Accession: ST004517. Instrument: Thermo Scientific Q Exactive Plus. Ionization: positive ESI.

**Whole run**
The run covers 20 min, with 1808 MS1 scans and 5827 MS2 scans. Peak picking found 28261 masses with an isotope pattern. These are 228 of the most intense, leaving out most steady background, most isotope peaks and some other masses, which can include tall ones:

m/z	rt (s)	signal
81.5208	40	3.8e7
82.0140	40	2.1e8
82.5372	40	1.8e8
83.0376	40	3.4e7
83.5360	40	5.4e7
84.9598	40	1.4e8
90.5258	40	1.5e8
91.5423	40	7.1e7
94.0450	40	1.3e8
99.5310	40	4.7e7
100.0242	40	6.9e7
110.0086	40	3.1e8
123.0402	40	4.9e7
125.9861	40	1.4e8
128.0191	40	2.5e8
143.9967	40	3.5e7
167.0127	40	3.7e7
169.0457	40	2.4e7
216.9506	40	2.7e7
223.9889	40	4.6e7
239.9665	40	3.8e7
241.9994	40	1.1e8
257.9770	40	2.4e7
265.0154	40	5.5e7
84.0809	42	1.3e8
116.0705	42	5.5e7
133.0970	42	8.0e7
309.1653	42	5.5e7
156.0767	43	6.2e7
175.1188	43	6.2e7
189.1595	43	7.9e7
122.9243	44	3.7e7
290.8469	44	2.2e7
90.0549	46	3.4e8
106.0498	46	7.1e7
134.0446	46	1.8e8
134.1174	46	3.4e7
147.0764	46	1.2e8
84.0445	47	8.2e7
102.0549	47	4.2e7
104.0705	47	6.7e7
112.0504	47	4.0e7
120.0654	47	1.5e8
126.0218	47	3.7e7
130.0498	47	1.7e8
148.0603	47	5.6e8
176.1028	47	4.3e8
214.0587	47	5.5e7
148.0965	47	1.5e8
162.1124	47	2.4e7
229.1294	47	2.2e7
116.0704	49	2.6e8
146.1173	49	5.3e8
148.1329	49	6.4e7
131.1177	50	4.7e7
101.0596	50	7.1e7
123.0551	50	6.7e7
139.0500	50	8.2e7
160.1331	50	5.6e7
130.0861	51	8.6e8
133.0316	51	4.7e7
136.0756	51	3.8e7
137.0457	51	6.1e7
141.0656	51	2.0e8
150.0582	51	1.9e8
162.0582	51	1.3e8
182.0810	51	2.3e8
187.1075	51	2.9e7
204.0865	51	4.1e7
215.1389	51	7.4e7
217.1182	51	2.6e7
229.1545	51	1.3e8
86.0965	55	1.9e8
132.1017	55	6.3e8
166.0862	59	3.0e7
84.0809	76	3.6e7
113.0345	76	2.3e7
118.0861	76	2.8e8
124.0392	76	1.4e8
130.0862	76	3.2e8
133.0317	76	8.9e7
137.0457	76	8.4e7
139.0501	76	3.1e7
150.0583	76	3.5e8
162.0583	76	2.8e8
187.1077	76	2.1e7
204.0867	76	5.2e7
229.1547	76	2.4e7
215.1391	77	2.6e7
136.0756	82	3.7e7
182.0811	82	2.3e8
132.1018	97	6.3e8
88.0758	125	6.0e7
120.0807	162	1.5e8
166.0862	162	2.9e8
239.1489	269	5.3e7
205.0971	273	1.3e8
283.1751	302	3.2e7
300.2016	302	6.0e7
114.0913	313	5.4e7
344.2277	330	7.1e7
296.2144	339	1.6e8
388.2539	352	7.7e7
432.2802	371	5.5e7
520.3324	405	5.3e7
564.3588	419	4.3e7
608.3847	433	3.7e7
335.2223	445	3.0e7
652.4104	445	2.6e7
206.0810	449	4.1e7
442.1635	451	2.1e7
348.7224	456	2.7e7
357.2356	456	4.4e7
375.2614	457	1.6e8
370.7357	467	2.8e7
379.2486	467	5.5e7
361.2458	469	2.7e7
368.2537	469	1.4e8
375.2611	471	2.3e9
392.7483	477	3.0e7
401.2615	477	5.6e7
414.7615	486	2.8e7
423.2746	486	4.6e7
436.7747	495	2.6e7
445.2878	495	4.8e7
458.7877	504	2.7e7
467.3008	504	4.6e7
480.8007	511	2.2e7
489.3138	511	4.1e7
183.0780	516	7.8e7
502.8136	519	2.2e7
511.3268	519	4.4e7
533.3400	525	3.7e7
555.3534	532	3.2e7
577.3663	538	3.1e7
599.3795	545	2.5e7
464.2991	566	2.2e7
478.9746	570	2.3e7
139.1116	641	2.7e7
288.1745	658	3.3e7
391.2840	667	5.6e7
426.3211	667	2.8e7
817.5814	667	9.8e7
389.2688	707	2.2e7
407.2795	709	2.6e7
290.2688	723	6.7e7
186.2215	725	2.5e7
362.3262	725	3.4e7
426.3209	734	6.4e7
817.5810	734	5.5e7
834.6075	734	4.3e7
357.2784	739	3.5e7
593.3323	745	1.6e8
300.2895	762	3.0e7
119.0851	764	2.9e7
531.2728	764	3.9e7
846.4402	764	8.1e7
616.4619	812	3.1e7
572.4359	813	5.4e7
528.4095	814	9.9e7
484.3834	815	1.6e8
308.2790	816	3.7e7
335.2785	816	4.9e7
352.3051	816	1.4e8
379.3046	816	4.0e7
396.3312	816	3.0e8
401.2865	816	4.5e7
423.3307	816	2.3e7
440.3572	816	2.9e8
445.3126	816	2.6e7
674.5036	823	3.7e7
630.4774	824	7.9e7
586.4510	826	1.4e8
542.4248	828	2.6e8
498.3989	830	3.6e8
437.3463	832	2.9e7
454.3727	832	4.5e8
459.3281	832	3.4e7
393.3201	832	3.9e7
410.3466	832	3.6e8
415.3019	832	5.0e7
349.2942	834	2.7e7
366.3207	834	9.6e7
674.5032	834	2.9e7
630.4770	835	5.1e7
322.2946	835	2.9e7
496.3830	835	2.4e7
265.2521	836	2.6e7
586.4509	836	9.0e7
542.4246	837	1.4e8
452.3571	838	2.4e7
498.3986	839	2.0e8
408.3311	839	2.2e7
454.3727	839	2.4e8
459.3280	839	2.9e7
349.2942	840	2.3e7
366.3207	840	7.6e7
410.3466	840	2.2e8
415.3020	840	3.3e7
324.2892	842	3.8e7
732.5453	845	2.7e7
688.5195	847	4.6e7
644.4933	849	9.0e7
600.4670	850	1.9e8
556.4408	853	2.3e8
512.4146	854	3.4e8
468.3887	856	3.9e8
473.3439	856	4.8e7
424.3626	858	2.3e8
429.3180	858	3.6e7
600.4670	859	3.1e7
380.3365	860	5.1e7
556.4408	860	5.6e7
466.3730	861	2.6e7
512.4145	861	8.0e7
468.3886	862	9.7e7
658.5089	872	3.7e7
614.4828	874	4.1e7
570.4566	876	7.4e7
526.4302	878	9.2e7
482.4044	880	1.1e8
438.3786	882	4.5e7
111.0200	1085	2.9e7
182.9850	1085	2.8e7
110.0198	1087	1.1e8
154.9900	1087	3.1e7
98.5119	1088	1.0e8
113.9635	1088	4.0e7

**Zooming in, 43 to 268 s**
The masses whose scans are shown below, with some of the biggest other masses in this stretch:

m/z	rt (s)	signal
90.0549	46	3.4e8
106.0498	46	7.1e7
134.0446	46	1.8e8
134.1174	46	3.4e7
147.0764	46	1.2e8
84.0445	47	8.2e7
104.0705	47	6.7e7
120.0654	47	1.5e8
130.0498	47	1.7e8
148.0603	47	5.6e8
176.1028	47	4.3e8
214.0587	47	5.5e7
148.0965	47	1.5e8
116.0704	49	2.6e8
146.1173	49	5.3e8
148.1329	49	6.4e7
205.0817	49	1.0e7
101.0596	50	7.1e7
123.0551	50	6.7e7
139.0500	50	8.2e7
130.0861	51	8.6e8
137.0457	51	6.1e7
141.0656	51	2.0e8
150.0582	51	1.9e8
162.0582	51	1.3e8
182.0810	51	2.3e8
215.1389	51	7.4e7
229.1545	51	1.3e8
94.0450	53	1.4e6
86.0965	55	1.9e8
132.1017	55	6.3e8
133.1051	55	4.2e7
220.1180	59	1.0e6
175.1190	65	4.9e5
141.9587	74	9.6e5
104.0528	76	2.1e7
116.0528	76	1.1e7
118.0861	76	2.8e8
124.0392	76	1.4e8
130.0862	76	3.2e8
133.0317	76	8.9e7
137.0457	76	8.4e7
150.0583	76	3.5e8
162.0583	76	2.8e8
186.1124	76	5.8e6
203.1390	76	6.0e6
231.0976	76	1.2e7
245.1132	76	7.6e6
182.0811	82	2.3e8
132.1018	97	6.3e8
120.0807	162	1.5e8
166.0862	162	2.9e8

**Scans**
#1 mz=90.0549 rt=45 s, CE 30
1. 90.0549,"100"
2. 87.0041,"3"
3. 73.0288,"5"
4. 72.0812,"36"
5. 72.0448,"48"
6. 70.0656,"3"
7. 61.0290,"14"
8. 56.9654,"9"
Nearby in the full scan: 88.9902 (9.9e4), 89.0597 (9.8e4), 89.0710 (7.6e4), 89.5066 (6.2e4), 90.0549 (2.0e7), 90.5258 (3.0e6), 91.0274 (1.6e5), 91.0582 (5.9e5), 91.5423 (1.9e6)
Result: Composition C3H8NO2+; not identified further. A better scan would help confirm this. (p = 0.95).
Annotated peaks: 90.0549 C3H8NO2+ (precursor); 73.0288 C3H5O2+ loss of NH3; 72.0448 C3H6NO+ loss of H2O; 61.0290 C2H5O2+ loss of CH3N
Candidates for C3H7NO2 [M+H]+, with the chance of each: 0.11 1-amino-1-hydroxypropan-2-one, CC(=O)C(N)O; 0.09 1-aminoprop-2-ene-1,1-diol, C=CC(N)(O)O; 0.06 3-(aminomethyl)oxiran-2-ol, NCC1OC1O; 0.04 beta-Alanine, NCCC(=O)O; 0.70 other

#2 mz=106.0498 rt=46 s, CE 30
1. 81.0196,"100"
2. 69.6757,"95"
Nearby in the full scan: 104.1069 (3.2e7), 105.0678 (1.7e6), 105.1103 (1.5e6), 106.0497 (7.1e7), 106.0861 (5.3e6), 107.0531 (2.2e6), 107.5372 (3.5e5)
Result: Tentative composition C3H8NO3+. A better scan would help confirm this. Some main peaks are unassigned, so the spectrum may be mixed.

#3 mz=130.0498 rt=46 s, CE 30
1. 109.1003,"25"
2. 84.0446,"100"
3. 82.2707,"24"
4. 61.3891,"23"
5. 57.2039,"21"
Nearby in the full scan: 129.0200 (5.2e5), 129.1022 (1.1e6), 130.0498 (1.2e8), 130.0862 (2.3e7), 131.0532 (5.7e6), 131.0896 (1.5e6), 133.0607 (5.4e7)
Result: Likely glutamic acid, NC(CCC(=O)O)C(=O)O (C5H9NO4, [M+H-H2O]+). This ion alone may not settle the call. (p = 0.83).
Annotated peaks: 84.0446 C4H6NO+ loss of CH2O2

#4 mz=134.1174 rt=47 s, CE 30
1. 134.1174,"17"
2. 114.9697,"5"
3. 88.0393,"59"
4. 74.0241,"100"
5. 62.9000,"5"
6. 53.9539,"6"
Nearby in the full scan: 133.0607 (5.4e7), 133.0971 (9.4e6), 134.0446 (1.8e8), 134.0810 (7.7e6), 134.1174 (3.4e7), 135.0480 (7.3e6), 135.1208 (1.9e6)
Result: Tentative composition C6H16NO2+. Some main peaks are unassigned, so the spectrum may be mixed. The spectrum may be mixed.

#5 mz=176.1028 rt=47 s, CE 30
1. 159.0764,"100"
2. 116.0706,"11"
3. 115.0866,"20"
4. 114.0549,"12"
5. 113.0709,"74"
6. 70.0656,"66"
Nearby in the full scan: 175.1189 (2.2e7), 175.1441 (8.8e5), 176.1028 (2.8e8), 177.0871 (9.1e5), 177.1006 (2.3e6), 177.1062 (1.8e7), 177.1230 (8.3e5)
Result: Putatively Citrulline (C6H13N3O3, [M+H]+): NC(=O)NCCCC(N)C(=O)O.
Annotated peaks: 159.0764 C6H11N2O3+ loss of NH3; 116.0706 C5H10NO2+ (*CCCC(N)C(=O)O); 115.0866 C5H11N2O+ loss of CH3NO2; 114.0549 C5H8NO2+ loss of CH6N2O; 113.0709 C5H9N2O+ loss of CH5NO2; 70.0656 C4H8N+

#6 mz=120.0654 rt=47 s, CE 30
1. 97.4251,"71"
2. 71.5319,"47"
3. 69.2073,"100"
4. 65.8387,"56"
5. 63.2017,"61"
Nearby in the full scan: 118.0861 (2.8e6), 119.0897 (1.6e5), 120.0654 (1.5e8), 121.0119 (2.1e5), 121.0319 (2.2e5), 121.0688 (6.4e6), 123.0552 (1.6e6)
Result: Tentative composition C4H10NO3+. This ion alone may not settle the call. Some main peaks are unassigned, so the spectrum may be mixed.

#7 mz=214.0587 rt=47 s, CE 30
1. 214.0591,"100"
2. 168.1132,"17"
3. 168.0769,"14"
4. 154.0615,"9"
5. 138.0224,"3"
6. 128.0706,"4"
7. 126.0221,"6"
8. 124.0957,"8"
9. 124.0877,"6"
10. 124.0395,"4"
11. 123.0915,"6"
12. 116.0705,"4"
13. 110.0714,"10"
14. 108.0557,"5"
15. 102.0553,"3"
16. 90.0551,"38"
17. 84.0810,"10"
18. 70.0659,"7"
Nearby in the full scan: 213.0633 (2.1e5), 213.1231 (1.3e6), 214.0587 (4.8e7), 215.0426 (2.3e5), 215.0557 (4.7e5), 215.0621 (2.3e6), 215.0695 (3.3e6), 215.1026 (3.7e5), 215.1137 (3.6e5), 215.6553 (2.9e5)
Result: Appears at about the same time as scan 5, and together they fit one molecule, C6H13N3O3, as [M+H]+ there and [M+K]+ here. Likely Citrulline, NC(=O)NCCCC(N)C(=O)O (C6H13N3O3, [M+K]+). This ion alone may not settle the call. (p = 0.83).
Annotated peaks: 214.0591 C6H13KN3O3+ (precursor); 128.0706 C6H10NO2+ loss of H3KN2O; 124.0877 C6H10N3+; 124.0395 C6H6NO2+; 116.0705 C5H10NO2+ (*CCCC(N)C(=O)O); 110.0714 C5H8N3+; 108.0557 C5H6N3+; 102.0553 C4H8NO2+ (*CCC(N)C(=O)O); 90.0551 C3H8NO2+; 84.0810 C5H10N+; 70.0659 C4H8N+

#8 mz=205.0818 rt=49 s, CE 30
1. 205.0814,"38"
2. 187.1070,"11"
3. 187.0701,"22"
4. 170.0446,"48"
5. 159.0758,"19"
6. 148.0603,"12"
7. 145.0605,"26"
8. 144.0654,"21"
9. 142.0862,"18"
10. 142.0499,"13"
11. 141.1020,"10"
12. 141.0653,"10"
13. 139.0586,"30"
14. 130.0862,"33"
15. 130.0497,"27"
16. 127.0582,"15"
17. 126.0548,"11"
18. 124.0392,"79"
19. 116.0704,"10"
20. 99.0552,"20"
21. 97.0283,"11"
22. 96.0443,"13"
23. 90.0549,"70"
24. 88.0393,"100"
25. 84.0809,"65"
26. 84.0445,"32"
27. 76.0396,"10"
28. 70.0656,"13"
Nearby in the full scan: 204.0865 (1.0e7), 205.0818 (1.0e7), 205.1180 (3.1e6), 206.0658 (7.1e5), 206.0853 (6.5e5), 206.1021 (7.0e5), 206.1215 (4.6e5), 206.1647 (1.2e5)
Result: Likely aspartylalanine, CC(NC(=O)C(N)CC(=O)O)C(=O)O or a close isomer (C7H12N2O5, [M+H]+). (p = 0.70).
Annotated peaks: 205.0814 C7H13N2O5+ (precursor); 170.0446 C7H8NO4+ loss of H2O + NH3; 159.0758 C6H11N2O3+ loss of CH2O2; 148.0603 C5H10NO4+ loss of C2H3NO; 145.0605 C5H9N2O3+ loss of C2H4O2; 144.0654 C6H10NO3+ loss of CH3NO2; 142.0499 C6H8NO3+ loss of CH5NO2; 141.0653 C6H9N2O2+ loss of CH2O2 + H2O; 130.0862 C6H12NO2+ loss of CHNO3; 130.0497 C5H8NO3+ loss of C2H5NO2; 126.0548 C6H8NO2+ loss of CH5NO3; 124.0392 C6H6NO2+; 116.0704 C5H10NO2+ loss of C2H3NO3; 99.0552 C4H7N2O+; 97.0283 C5H5O2+; 96.0443 C5H6NO+; 90.0549 C3H8NO2+; 88.0393 C3H6NO2+; 84.0809 C5H10N+; 84.0445 C4H6NO+; 76.0396 C2H6NO2+; 70.0656 C4H8N+

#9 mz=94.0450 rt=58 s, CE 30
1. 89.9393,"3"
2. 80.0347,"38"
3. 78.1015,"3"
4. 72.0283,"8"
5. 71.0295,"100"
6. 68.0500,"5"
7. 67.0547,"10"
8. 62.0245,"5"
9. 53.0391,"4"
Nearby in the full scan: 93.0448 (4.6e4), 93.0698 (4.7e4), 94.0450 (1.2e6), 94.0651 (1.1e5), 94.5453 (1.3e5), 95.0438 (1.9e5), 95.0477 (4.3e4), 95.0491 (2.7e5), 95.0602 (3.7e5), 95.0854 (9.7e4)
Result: Formula: undetermined. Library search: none.

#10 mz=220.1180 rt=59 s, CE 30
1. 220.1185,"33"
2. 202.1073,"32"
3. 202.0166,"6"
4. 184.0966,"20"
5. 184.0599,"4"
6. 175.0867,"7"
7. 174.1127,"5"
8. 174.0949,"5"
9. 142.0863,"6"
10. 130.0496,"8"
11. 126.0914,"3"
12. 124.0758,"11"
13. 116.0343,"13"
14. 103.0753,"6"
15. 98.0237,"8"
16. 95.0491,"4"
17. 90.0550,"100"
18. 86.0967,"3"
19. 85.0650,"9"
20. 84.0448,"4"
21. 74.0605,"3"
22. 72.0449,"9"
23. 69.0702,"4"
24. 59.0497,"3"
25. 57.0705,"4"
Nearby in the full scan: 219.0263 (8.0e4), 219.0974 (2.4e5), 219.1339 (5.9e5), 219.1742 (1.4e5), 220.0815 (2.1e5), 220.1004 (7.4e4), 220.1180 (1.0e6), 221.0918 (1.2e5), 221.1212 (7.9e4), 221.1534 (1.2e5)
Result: C9H17NO5, seen as [M+H]+. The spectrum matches pantothenic acid, CC(C)(CO)C(O)C(=O)NCCC(=O)O (MSI level 2).
Annotated peaks: 220.1185 C9H18NO5+ (precursor); 202.1073 C9H16NO4+ loss of H2O; 184.0966 C9H14NO3+ loss of 2 H2O; 174.1127 C8H16NO3+ loss of CH2O2; 142.0863 C7H12NO2+ loss of C2H6O3; 124.0758 C7H10NO+; 116.0343 C4H6NO3+ (*C(=O)NCCC(=O)O); 103.0753 C5H11O2+ (*C(O)C(C)(C)CO); 98.0237 C4H4NO2+; 95.0491 C6H7O+; 90.0550 C3H8NO2+; 86.0967 C5H12N+; 85.0650 C5H9O+; 72.0449 C3H6NO+; 69.0702 C5H9+; 59.0497 C3H7O+; 57.0705 C4H9+

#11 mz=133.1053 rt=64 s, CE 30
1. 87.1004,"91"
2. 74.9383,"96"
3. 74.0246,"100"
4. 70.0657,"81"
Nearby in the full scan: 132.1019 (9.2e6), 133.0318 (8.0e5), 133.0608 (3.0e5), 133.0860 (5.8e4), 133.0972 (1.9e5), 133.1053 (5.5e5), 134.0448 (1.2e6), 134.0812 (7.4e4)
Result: Composition C6H14NO2+; not identified further. What was isolated is the M+1 isotope of that ion. The spectrum may be mixed.

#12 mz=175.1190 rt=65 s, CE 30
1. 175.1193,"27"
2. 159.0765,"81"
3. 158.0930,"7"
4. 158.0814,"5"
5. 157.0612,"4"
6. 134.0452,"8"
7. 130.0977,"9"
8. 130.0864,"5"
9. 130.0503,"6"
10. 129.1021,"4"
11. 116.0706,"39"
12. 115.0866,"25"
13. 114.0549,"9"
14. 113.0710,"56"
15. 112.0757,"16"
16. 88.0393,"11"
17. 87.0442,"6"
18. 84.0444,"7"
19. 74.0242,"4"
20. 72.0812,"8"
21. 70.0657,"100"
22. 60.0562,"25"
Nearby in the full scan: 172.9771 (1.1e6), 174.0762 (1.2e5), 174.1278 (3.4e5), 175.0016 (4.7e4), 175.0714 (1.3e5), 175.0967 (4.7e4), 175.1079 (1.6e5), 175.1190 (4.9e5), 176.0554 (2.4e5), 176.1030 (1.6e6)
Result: Likely Arginine, NC(N)=NCCCC(N)C(=O)O (C6H14N4O2, [M+H]+). (p = 0.89) The spectrum may be mixed.
Annotated peaks: 175.1193 C6H15N4O2+ (precursor); 158.0930 C6H12N3O2+ loss of NH3; 130.0977 C5H12N3O+ loss of CH3NO; 116.0706 C5H10NO2+ (*CCCC(N)C(=O)O); 115.0866 C5H11N2O+ loss of CH4N2O; 114.0549 C5H8NO2+ loss of CH7N3; 113.0710 C5H9N2O+ loss of CH6N2O; 88.0393 C3H6NO2+ loss of C3H9N3; 87.0442 C4H7O2+ loss of C2H8N4; 84.0444 C4H6NO+ loss of C2H9N3O; 74.0242 C2H4NO2+; 72.0812 C4H10N+; 70.0657 C4H8N+
Candidates for C6H14N4O2 [M+H]+, with the chance of each: 0.89 Arginine, NC(N)=NCCCC(N)C(=O)O; 0.11 other

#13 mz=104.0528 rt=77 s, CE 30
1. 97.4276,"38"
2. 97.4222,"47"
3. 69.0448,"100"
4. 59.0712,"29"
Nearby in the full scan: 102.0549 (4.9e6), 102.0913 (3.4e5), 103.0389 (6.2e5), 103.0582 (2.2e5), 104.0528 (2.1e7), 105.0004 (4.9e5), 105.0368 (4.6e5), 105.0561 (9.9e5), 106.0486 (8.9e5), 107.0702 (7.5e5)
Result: Composition C4H10NS+; not identified further. Possibly formed in the source. Some main peaks are unassigned, so the spectrum may be mixed.

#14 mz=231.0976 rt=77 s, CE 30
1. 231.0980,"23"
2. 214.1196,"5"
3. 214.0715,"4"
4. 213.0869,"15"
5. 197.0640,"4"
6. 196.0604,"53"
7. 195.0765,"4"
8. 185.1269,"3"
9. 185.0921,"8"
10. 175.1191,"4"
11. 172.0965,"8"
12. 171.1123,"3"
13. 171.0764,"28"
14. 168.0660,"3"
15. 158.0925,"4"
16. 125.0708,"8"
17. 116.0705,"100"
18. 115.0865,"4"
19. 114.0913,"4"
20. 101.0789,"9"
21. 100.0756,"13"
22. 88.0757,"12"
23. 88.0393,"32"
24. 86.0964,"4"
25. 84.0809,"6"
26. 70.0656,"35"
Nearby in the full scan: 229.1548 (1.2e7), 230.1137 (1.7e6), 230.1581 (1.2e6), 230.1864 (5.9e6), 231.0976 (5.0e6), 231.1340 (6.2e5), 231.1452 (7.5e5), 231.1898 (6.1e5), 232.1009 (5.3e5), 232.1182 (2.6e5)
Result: [M+H]+ of C9H14N2O5; a weak lead is Aspartyl-proline, NC(CC(=O)O)C(=O)N1CCCC1C(=O)O or something close to it. (p = 0.66).
Annotated peaks: 231.0980 C9H15N2O5+ (precursor); 214.0715 C9H12NO5+ loss of NH3; 213.0869 C9H13N2O4+ loss of H2O; 196.0604 C9H10NO4+ loss of H2O + NH3; 195.0765 C9H11N2O3+ loss of 2 H2O; 185.0921 C8H13N2O3+ loss of CH2O2; 172.0965 C8H14NO3+ loss of CHNO2; 171.0764 C7H11N2O3+ loss of C2H4O2; 125.0708 C6H9N2O+; 116.0705 C5H10NO2+; 114.0913 C6H12NO+; 100.0756 C5H10NO+; 88.0757 C4H10NO+; 88.0393 C3H6NO2+; 84.0809 C5H10N+; 70.0656 C4H8N+

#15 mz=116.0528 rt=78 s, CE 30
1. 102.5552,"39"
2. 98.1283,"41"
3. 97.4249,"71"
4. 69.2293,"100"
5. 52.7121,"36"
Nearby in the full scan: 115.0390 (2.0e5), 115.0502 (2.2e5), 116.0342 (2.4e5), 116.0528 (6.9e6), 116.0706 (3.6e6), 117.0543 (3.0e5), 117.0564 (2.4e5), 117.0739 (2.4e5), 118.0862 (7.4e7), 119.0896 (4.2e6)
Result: Composition C5H10NS+; not identified further. Possibly formed in the source. Some main peaks are unassigned, so the spectrum may be mixed.

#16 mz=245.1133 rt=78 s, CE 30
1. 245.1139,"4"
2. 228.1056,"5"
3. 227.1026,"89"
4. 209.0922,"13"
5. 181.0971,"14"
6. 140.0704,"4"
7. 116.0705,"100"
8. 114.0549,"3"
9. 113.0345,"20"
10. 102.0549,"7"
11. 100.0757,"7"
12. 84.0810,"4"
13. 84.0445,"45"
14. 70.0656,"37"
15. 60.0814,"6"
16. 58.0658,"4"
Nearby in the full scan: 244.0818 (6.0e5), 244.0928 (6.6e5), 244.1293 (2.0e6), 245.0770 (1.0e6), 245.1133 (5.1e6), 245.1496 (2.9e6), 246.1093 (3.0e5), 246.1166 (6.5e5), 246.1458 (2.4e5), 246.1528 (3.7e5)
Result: [M+H]+ of C10H16N2O5; a weak lead is Glu-Pro, NC(CCC(=O)O)C(=O)N1CCCC1C(=O)O or something close to it. (p = 0.68).
Annotated peaks: 245.1139 C10H17N2O5+ (precursor); 227.1026 C10H15N2O4+ loss of H2O; 209.0922 C10H13N2O3+ loss of 2 H2O; 181.0971 C9H13N2O2+ loss of CH2O2 + H2O; 116.0705 C5H10NO2+; 113.0345 C4H5N2O2+; 102.0549 C4H8NO2+; 100.0757 C5H10NO+; 84.0810 C5H10N+; 84.0445 C4H6NO+; 70.0656 C4H8N+; 60.0814 C3H10N+

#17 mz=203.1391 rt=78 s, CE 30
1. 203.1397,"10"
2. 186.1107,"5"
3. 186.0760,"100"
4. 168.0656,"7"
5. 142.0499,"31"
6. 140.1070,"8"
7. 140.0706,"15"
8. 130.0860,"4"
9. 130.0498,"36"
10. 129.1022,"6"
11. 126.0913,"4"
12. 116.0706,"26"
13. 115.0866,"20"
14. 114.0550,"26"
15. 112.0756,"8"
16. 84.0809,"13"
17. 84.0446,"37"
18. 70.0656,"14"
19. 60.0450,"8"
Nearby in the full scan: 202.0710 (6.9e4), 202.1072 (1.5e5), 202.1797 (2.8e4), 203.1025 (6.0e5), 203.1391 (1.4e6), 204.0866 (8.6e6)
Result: Composition C9H19N2O3+; not identified further. (p = 0.92).
Annotated peaks: 203.1397 C9H19N2O3+ (precursor); 140.1070 C8H14NO+ loss of CH5NO2; 140.0706 C7H10NO2+; 130.0860 C6H12NO2+ loss of C3H7NO; 130.0498 C5H8NO3+ loss of C4H11N; 129.1022 C6H13N2O+ loss of C3H6O2; 116.0706 C5H10NO2+ loss of C4H9NO; 115.0866 C5H11N2O+ loss of C4H8O2; 114.0550 C5H8NO2+ loss of C4H11NO; 112.0756 C6H10NO+ loss of C3H9NO2; 84.0809 C5H10N+; 84.0446 C4H6NO+; 70.0656 C4H8N+; 60.0450 C2H6NO+

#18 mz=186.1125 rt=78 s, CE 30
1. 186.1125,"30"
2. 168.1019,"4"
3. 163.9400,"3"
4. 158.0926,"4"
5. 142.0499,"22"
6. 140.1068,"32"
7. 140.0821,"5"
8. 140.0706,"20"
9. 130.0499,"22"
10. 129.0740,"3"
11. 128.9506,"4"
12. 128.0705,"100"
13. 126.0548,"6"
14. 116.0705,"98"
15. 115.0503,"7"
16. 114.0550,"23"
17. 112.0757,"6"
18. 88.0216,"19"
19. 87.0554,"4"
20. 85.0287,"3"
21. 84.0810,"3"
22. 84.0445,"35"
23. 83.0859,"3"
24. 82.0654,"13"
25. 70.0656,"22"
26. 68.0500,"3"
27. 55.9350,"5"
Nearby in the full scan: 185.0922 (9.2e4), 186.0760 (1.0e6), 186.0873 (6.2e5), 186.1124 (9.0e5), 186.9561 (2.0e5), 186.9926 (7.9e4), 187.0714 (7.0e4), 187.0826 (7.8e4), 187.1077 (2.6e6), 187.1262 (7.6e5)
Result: C9H16NO3+; most likely C9H15NO3 as [M+H]+. No structure assigned. (p = 0.81) The spectrum may be mixed.
Annotated peaks: 186.1125 C9H16NO3+ (precursor); 168.1019 C9H14NO2+ loss of H2O; 142.0499 C6H8NO3+ loss of C3H8; 140.1068 C8H14NO+ loss of CH2O2; 140.0706 C7H10NO2+ loss of C2H6O; 130.0499 C5H8NO3+ loss of C4H8; 128.0705 C6H10NO2+ loss of C3H6O; 126.0548 C6H8NO2+ loss of C3H8O; 116.0705 C5H10NO2+ loss of C4H6O; 114.0550 C5H8NO2+ loss of C4H8O; 112.0757 C6H10NO+ loss of C3H6O2; 84.0445 C4H6NO+; 82.0654 C5H8N+; 70.0656 C4H8N+
Candidates for C9H15NO3 [M+H]+, with the chance of each: 0.05 CC(=O)CCN1CCCC1C(=O)O (in silico); 0.05 1-(2-methylpropanoyl)pyrrolidine-2-carboxylic acid, CC(C)C(=O)N1CCCC1C(=O)O; 0.90 other

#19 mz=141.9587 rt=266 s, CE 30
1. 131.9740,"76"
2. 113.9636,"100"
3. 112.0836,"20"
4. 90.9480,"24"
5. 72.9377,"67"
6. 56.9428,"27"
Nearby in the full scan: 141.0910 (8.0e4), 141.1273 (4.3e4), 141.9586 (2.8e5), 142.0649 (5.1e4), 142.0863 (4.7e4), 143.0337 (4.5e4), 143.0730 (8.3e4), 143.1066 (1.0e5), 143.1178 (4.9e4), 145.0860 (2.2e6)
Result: Likely inorganic or metal-containing ion. (p = 0.80)

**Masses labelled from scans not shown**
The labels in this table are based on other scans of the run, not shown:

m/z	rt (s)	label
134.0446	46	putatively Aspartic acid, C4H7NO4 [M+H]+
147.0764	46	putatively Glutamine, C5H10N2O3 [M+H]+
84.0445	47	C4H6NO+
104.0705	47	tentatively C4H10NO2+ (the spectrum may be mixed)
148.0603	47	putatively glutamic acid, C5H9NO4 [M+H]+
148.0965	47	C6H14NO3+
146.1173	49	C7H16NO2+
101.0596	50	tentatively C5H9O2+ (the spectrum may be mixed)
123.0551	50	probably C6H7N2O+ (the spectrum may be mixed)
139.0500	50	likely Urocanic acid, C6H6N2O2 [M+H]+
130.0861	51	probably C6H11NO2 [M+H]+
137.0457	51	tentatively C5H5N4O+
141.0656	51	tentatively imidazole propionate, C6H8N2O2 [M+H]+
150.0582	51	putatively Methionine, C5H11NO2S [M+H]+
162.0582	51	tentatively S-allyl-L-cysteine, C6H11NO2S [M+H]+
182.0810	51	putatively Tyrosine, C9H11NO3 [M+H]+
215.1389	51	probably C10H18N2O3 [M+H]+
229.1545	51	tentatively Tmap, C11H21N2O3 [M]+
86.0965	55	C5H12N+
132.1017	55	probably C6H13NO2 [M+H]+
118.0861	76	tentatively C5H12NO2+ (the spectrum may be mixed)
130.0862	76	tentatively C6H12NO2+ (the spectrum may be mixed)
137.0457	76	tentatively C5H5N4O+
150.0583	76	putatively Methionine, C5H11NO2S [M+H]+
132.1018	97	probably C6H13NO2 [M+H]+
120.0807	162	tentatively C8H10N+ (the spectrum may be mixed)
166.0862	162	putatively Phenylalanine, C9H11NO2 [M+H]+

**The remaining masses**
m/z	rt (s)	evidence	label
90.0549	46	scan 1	probably C3H8NO2+
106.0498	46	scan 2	tentatively C3H8NO3+ (the spectrum may be mixed)
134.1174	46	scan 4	tentatively C6H16NO2+ (the spectrum may be mixed)
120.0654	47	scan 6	tentatively C4H10NO3+ (the spectrum may be mixed)
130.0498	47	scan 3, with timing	likely glutamic acid, C5H9NO4 [M+H-H2O]+, though it may just be [M+H-NH3]+ of the molecule that gives 147.0764 (putatively Glutamine)
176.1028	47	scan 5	putatively Citrulline, C6H13N3O3 [M+H]+
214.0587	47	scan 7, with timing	probably [M+K]+ of the molecule that gives 176.1028 (putatively Citrulline)
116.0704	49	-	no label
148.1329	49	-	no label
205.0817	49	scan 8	likely aspartylalanine or an isomer, C7H12N2O5 [M+H]+
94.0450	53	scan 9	no label
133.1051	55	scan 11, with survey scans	probably an isotope peak of 132.1017
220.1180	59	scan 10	putatively pantothenic acid, C9H17NO5 [M+H]+
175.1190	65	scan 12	likely Arginine, C6H14N4O2 [M+H]+ (the spectrum may be mixed)
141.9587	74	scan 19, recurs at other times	probably an inorganic or metal-containing ion (perhaps background, or a peak's tail)
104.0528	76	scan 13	probably C4H10NS+ (the spectrum may be mixed)
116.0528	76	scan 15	probably C5H10NS+ (the spectrum may be mixed)
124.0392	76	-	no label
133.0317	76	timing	probably [M+H-NH3]+ of the molecule that gives 150.0583 (putatively Methionine)
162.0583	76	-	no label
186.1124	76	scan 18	probably C9H15NO3 [M+H]+ (the spectrum may be mixed)
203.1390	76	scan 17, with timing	probably [M+NH4]+ of the molecule that gives 186.1124 (C9H15NO3)
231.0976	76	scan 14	tentatively Aspartyl-proline or an isomer, C9H14N2O5 [M+H]+
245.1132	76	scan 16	tentatively Glu-Pro or an isomer, C10H16N2O5 [M+H]+
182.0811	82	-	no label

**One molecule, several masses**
- At 47 s, 2 masses probably come from one molecule, putatively Citrulline (C6H13N3O3): 176.1028 [M+H]+ and 214.0587 [M+K]+.
- At 76 s, 2 masses probably come from one molecule, putatively Methionine (C5H11NO2S): 150.0583 [M+H]+ and 133.0317 [M+H-NH3]+.
- At 76 s, 2 masses probably come from one molecule, C9H15NO3: 186.1124 [M+H]+ and 203.1390 [M+NH4]+.